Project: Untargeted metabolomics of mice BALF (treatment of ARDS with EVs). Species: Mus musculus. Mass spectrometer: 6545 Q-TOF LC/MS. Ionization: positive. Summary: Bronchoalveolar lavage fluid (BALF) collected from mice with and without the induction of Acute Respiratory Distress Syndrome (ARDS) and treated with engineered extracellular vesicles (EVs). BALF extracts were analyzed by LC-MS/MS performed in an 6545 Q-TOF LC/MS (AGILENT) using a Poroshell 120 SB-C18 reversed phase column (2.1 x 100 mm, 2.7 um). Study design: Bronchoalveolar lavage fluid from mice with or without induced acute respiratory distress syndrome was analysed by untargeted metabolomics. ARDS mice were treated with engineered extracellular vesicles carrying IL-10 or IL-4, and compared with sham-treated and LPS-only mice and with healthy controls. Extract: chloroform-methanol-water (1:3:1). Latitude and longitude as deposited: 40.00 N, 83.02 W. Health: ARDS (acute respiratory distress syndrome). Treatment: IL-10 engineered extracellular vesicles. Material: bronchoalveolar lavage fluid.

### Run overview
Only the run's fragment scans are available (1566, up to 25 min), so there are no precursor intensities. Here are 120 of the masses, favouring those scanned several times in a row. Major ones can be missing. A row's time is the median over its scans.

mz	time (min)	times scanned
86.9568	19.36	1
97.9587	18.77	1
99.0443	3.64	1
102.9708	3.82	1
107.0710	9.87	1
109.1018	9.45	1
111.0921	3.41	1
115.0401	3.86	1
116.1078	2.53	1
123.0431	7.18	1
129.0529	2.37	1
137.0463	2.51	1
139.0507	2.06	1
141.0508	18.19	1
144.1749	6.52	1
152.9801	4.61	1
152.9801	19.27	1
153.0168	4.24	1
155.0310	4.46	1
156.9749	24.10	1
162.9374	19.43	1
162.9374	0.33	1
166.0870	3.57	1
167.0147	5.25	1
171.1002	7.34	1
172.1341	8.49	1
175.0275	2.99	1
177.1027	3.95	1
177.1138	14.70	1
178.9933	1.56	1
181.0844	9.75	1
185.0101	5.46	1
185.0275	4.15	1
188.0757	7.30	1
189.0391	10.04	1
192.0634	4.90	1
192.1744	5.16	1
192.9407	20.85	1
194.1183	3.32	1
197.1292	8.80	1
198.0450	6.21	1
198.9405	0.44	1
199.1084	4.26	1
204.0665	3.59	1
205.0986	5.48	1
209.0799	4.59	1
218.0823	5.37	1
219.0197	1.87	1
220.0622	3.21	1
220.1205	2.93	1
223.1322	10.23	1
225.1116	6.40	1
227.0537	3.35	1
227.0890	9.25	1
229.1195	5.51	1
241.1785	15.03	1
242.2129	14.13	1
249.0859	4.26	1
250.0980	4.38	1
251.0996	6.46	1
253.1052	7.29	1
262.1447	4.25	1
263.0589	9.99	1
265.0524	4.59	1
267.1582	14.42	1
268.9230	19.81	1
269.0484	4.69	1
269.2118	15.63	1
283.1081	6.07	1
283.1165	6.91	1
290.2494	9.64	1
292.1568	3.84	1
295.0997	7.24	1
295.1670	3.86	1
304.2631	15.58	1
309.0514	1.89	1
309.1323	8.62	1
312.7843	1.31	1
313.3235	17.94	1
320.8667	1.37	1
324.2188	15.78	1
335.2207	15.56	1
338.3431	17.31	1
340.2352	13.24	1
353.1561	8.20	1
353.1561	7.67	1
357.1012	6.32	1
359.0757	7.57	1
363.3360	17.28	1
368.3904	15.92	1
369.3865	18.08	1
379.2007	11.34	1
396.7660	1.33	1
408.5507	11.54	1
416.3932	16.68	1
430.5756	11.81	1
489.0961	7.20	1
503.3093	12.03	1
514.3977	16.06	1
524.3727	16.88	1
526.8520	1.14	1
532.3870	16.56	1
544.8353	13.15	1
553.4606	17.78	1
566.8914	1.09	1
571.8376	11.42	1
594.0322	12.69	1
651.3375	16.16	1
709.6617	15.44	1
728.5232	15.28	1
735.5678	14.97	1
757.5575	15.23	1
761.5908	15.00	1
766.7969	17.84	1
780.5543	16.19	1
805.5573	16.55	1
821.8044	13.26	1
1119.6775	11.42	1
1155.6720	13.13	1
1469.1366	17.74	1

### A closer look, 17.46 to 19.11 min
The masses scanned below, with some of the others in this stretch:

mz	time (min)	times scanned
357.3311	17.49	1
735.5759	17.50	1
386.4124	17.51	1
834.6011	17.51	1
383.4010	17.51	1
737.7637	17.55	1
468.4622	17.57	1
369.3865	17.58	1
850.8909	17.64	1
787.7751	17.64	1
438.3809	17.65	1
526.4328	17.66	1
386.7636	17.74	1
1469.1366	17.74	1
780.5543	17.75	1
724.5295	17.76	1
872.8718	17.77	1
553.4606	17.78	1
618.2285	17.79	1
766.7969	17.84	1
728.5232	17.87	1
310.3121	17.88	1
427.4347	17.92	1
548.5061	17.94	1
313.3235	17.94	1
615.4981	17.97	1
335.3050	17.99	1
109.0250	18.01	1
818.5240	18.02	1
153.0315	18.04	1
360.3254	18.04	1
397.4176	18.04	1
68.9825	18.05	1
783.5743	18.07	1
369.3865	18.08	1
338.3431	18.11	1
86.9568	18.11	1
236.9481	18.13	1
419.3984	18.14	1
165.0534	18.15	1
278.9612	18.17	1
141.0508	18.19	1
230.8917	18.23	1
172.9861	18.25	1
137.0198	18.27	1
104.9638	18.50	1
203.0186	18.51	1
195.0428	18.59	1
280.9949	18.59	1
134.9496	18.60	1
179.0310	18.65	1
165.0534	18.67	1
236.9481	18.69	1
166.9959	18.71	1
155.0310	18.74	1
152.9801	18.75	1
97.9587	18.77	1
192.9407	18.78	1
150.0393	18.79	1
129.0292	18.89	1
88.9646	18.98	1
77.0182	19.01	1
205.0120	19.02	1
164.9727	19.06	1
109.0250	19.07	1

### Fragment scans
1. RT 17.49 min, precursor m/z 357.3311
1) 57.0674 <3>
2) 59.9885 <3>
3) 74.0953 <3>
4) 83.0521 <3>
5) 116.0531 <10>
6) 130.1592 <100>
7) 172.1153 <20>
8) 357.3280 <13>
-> Likely formula C21H44N2S ([M+H]+, ion C21H45N2S+). Likely class: Thioureas.
Assigned peaks: 116.0531 C5H10NS+; 130.1592 C8H20N+; 172.1153 C9H18NS+; 357.3280 C21H45N2S+ precursor
Chance of each structure for C21H44N2S [M+H]+: CCCCCCCCCCCCNC(=S)N(CCCC)CCCC (in silico) (0.22); none of these (0.78)

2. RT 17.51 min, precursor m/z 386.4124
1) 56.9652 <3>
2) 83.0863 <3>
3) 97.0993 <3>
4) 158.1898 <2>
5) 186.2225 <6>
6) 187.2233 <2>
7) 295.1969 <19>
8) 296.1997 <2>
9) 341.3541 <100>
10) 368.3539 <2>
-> Mass differences fit C2H7N to 341.3541. Ranked ion formulas (unconfirmed): C23H52N3O+ 0.16.

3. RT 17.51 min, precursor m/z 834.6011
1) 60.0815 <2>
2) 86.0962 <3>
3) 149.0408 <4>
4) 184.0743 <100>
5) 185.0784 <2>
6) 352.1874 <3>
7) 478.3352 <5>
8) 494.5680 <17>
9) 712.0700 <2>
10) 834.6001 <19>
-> Fragments are those of a phosphatidylcholine. Mass fits PC 40:6, C48H84NO8P, as [M+H]+. Sum composition; the individual chains are not resolved.
Assigned peaks: 184.0743 C5H15NO4P+; 494.5680 C34H72N+; 834.6001 C48H85NO8P+ precursor

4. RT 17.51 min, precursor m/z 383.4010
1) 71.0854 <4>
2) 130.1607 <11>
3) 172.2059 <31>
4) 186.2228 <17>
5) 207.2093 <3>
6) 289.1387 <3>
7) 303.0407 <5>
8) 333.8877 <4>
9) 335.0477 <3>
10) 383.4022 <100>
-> Tentative composition C24H51N2O+.
Assigned peaks: 71.0854 C5H11+; 130.1607 C8H20N+; 172.2059 C11H26N+; 186.2228 C12H28N+; 383.4022 C24H51N2O+ precursor

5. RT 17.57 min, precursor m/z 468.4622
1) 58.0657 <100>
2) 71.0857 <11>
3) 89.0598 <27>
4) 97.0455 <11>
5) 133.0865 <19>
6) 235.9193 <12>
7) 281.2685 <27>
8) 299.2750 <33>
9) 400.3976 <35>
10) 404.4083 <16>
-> Mass differences fit C5H8 to 400.3976.

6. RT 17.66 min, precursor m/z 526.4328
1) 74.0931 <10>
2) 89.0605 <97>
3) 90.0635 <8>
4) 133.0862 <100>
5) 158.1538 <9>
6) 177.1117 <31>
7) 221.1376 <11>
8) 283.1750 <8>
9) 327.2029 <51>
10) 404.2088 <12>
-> Likely formula C27H56O8 ([M+NH4]+, ion C27H60NO8+).
Assigned peaks: 158.1538 C9H20NO+; 283.1750 C12H27O7+; 327.2029 C14H31O8+
Chance of each structure for C27H56O8 [M+NH4]+: CCCCCCCCCCCCCOCCOCCOCCOCCOCCOCCOCCO (0.19); CCCCCCCCCCCC(C)OCCOCCOCCOCCOCCOCCOCCO (in silico) (0.10); none of these (0.71)

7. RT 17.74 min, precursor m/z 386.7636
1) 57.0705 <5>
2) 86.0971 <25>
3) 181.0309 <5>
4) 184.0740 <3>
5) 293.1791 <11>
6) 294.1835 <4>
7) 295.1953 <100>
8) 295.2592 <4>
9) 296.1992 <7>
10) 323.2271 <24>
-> No annotation.

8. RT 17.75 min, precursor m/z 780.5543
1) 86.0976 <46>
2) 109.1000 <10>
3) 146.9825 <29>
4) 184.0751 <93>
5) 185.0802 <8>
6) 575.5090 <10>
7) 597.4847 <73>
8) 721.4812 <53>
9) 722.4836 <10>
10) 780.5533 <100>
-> Composition C42H80NNaO8P+; not identified further. Likely class: Glycerophospholipids.
Assigned peaks: 86.0976 C5H12N+; 146.9825 C2H5NaO4P+; 721.4812 C39H71NaO8P+ (C3H9N lost); 780.5533 C42H80NNaO8P+ precursor

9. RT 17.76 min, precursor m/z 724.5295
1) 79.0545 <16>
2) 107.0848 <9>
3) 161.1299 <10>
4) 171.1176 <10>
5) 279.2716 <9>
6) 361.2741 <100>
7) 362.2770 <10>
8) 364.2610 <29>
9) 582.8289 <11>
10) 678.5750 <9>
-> Composition C41H75NO7P+; not identified further.
Assigned peaks: 79.0545 C6H7+; 107.0848 C8H11+; 171.1176 C13H15+; 361.2741 C23H37O3+; 364.2610 C18H39NO4P+

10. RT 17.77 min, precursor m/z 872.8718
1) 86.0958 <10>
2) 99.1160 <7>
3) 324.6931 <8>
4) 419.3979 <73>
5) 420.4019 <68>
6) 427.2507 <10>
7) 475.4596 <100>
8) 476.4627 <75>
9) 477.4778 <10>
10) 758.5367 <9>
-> Not annotated.

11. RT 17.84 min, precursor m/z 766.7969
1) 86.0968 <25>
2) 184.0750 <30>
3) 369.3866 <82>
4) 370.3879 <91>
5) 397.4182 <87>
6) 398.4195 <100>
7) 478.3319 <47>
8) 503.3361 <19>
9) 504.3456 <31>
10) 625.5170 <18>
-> Not annotated.

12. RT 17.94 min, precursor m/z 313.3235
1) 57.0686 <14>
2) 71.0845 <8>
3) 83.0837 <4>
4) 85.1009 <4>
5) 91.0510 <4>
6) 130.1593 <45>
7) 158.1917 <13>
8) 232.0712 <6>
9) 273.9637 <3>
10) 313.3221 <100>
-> Likely formula C19H40N2O ([M+H]+, ion C19H41N2O+). This scan alone may not settle the call.
Assigned peaks: 71.0845 C5H11+; 85.1009 C6H13+; 130.1593 C8H20N+; 158.1917 C10H24N+; 313.3221 C19H41N2O+ precursor
Chance of each structure for C19H40N2O [M+H]+: 1,1-dibutyl-3-decylurea, CCCCCCCCCCNC(=O)N(CCCC)CCCC (0.23); none of these (0.77)

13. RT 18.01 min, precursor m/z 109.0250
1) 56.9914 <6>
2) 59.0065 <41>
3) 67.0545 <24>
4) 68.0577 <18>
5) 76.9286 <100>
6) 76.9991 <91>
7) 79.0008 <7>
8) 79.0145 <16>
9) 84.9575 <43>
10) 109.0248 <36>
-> Mass differences fit CH2O to 79.0145, CH4O to 76.9991.

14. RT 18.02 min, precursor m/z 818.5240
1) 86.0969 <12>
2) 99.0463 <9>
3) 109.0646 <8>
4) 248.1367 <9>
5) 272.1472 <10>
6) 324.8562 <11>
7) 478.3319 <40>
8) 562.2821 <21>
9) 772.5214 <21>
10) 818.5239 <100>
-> Mass differences fit CH2O2 to 772.5214.

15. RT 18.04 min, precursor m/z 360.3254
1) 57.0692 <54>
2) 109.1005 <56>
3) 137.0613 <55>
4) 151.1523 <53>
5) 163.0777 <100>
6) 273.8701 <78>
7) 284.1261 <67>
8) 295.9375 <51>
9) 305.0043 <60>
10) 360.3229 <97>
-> Composition C22H43NNaO+; not identified further. Another ion of the same compound would help confirm this. Some main peaks are unassigned, so the spectrum may be mixed.

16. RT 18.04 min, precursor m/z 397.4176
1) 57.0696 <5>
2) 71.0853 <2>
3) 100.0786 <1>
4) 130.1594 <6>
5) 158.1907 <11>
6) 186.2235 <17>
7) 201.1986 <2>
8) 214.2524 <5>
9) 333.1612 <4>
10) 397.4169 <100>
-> Likely formula C25H52N2O ([M+H]+, ion C25H53N2O+).
Assigned peaks: 57.0696 C4H9+; 71.0853 C5H11+; 130.1594 C8H20N+; 158.1907 C10H24N+; 186.2235 C12H28N+; 214.2524 C14H32N+; 397.4169 C25H53N2O+ precursor

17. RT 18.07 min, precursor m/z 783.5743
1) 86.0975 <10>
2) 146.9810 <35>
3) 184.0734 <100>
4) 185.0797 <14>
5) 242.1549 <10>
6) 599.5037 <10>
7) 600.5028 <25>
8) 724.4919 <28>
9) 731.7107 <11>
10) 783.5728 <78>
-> No confident match or formula.

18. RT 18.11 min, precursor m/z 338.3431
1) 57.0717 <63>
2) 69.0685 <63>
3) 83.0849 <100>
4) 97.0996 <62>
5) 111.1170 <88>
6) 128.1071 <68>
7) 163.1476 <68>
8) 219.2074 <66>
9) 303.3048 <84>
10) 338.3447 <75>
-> Likely formula C22H43NO ([M+H]+, ion C22H44NO+).

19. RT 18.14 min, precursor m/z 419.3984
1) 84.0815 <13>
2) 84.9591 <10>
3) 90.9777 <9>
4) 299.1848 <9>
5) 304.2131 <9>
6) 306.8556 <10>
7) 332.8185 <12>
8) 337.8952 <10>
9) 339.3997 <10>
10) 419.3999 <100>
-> Tentative composition C25H52N2NaO+. Another ion of the same compound would help confirm this.

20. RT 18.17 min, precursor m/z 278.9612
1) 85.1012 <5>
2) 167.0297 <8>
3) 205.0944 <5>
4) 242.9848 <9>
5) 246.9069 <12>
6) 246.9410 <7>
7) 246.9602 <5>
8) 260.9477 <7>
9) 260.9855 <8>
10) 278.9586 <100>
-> Mass differences fit HCl to 242.9848.

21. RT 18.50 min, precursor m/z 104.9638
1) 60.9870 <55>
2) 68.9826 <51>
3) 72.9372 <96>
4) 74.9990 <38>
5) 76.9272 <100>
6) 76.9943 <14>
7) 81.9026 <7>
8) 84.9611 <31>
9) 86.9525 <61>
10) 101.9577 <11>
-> Likely inorganic or metal-containing ion.

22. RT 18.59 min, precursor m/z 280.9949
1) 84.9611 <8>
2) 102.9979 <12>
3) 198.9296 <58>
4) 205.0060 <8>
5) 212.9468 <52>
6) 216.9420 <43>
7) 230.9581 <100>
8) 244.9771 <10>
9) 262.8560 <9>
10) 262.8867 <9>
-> Likely inorganic or metal-containing ion.

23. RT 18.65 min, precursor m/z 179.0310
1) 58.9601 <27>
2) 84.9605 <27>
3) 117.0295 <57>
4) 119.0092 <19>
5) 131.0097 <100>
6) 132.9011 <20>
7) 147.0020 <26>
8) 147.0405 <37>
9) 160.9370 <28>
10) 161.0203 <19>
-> Mass differences fit H2O to 161.0203, C2H4O2 to 119.0092.

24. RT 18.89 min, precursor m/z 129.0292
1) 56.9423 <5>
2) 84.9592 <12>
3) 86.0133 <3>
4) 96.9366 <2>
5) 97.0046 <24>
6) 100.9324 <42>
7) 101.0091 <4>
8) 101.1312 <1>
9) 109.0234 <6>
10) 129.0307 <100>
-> Likely inorganic or metal-containing ion.

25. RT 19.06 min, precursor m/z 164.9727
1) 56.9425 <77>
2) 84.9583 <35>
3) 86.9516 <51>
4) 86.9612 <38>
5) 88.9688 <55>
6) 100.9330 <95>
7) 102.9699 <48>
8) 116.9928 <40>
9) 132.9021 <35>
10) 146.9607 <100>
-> Likely inorganic or metal-containing ion.

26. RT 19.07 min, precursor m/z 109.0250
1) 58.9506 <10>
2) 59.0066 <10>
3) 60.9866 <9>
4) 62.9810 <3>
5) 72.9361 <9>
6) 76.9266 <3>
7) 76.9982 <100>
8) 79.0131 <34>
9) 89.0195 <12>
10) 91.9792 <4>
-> Mass differences fit HF to 89.0195, CH2O to 79.0131, CH4O to 76.9982.

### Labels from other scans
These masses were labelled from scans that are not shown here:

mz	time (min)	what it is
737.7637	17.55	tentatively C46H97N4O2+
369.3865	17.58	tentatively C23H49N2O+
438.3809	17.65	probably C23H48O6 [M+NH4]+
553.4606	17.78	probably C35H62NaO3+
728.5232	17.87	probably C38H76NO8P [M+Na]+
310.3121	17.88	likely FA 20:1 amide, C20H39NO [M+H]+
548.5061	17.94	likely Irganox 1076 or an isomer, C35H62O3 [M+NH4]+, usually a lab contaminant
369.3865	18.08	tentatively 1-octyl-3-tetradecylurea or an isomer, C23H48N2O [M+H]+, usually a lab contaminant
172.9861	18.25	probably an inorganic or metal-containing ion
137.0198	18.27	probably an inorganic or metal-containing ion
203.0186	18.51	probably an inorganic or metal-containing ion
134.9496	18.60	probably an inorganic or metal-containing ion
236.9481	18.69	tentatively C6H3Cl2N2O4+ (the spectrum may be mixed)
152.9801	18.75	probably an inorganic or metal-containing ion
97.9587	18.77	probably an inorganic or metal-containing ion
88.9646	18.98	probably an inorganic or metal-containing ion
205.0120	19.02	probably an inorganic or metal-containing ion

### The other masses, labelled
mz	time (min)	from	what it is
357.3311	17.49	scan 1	probably C21H44N2S [M+H]+
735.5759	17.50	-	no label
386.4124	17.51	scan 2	no label
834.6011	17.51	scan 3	PC 40:6, C48H84NO8P [M+H]+
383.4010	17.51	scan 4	tentatively C24H51N2O+
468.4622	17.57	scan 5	no label
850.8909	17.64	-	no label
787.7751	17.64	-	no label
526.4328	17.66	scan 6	probably C27H56O8 [M+NH4]+
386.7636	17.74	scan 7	no label
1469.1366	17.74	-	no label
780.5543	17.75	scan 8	C42H80NNaO8P+
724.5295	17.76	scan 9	C41H75NO7P+
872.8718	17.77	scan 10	no label
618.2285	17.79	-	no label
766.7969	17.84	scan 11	no label
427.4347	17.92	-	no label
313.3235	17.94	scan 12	probably C19H40N2O [M+H]+
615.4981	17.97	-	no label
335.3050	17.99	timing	probably [M+Na]+ of the molecule that gives 313.3235 (C19H40N2O)
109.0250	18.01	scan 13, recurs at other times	no label (perhaps background, or a peak's tail)
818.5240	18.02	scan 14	no label
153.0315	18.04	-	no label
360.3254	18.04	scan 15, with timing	probably [M+Na]+ of the molecule that gives 338.3431 (C22H43NO)
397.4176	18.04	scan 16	probably C25H52N2O [M+H]+
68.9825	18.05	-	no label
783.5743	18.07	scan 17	no label
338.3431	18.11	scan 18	probably C22H43NO [M+H]+
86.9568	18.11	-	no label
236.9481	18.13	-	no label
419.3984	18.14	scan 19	tentatively C25H52N2NaO+
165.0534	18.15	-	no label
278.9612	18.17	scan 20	no label
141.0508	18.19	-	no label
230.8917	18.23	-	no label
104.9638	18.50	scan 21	probably an inorganic or metal-containing ion
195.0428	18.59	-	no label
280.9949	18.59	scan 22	probably an inorganic or metal-containing ion
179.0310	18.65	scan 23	no label
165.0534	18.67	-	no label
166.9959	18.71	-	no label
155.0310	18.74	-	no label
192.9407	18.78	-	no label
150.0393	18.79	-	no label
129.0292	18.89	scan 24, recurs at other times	probably an inorganic or metal-containing ion (perhaps background, or a peak's tail)
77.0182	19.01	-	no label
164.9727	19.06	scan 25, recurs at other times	probably an inorganic or metal-containing ion (perhaps background, or a peak's tail)
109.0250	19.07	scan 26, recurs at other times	no label (perhaps background, or a peak's tail)

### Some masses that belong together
- At 17.94 min, 2 masses probably come from one molecule, C19H40N2O: 313.3235 [M+H]+ and 335.3050 [M+Na]+.
- At 18.11 min, 2 masses probably come from one molecule, C22H43NO: 338.3431 [M+H]+ and 360.3254 [M+Na]+.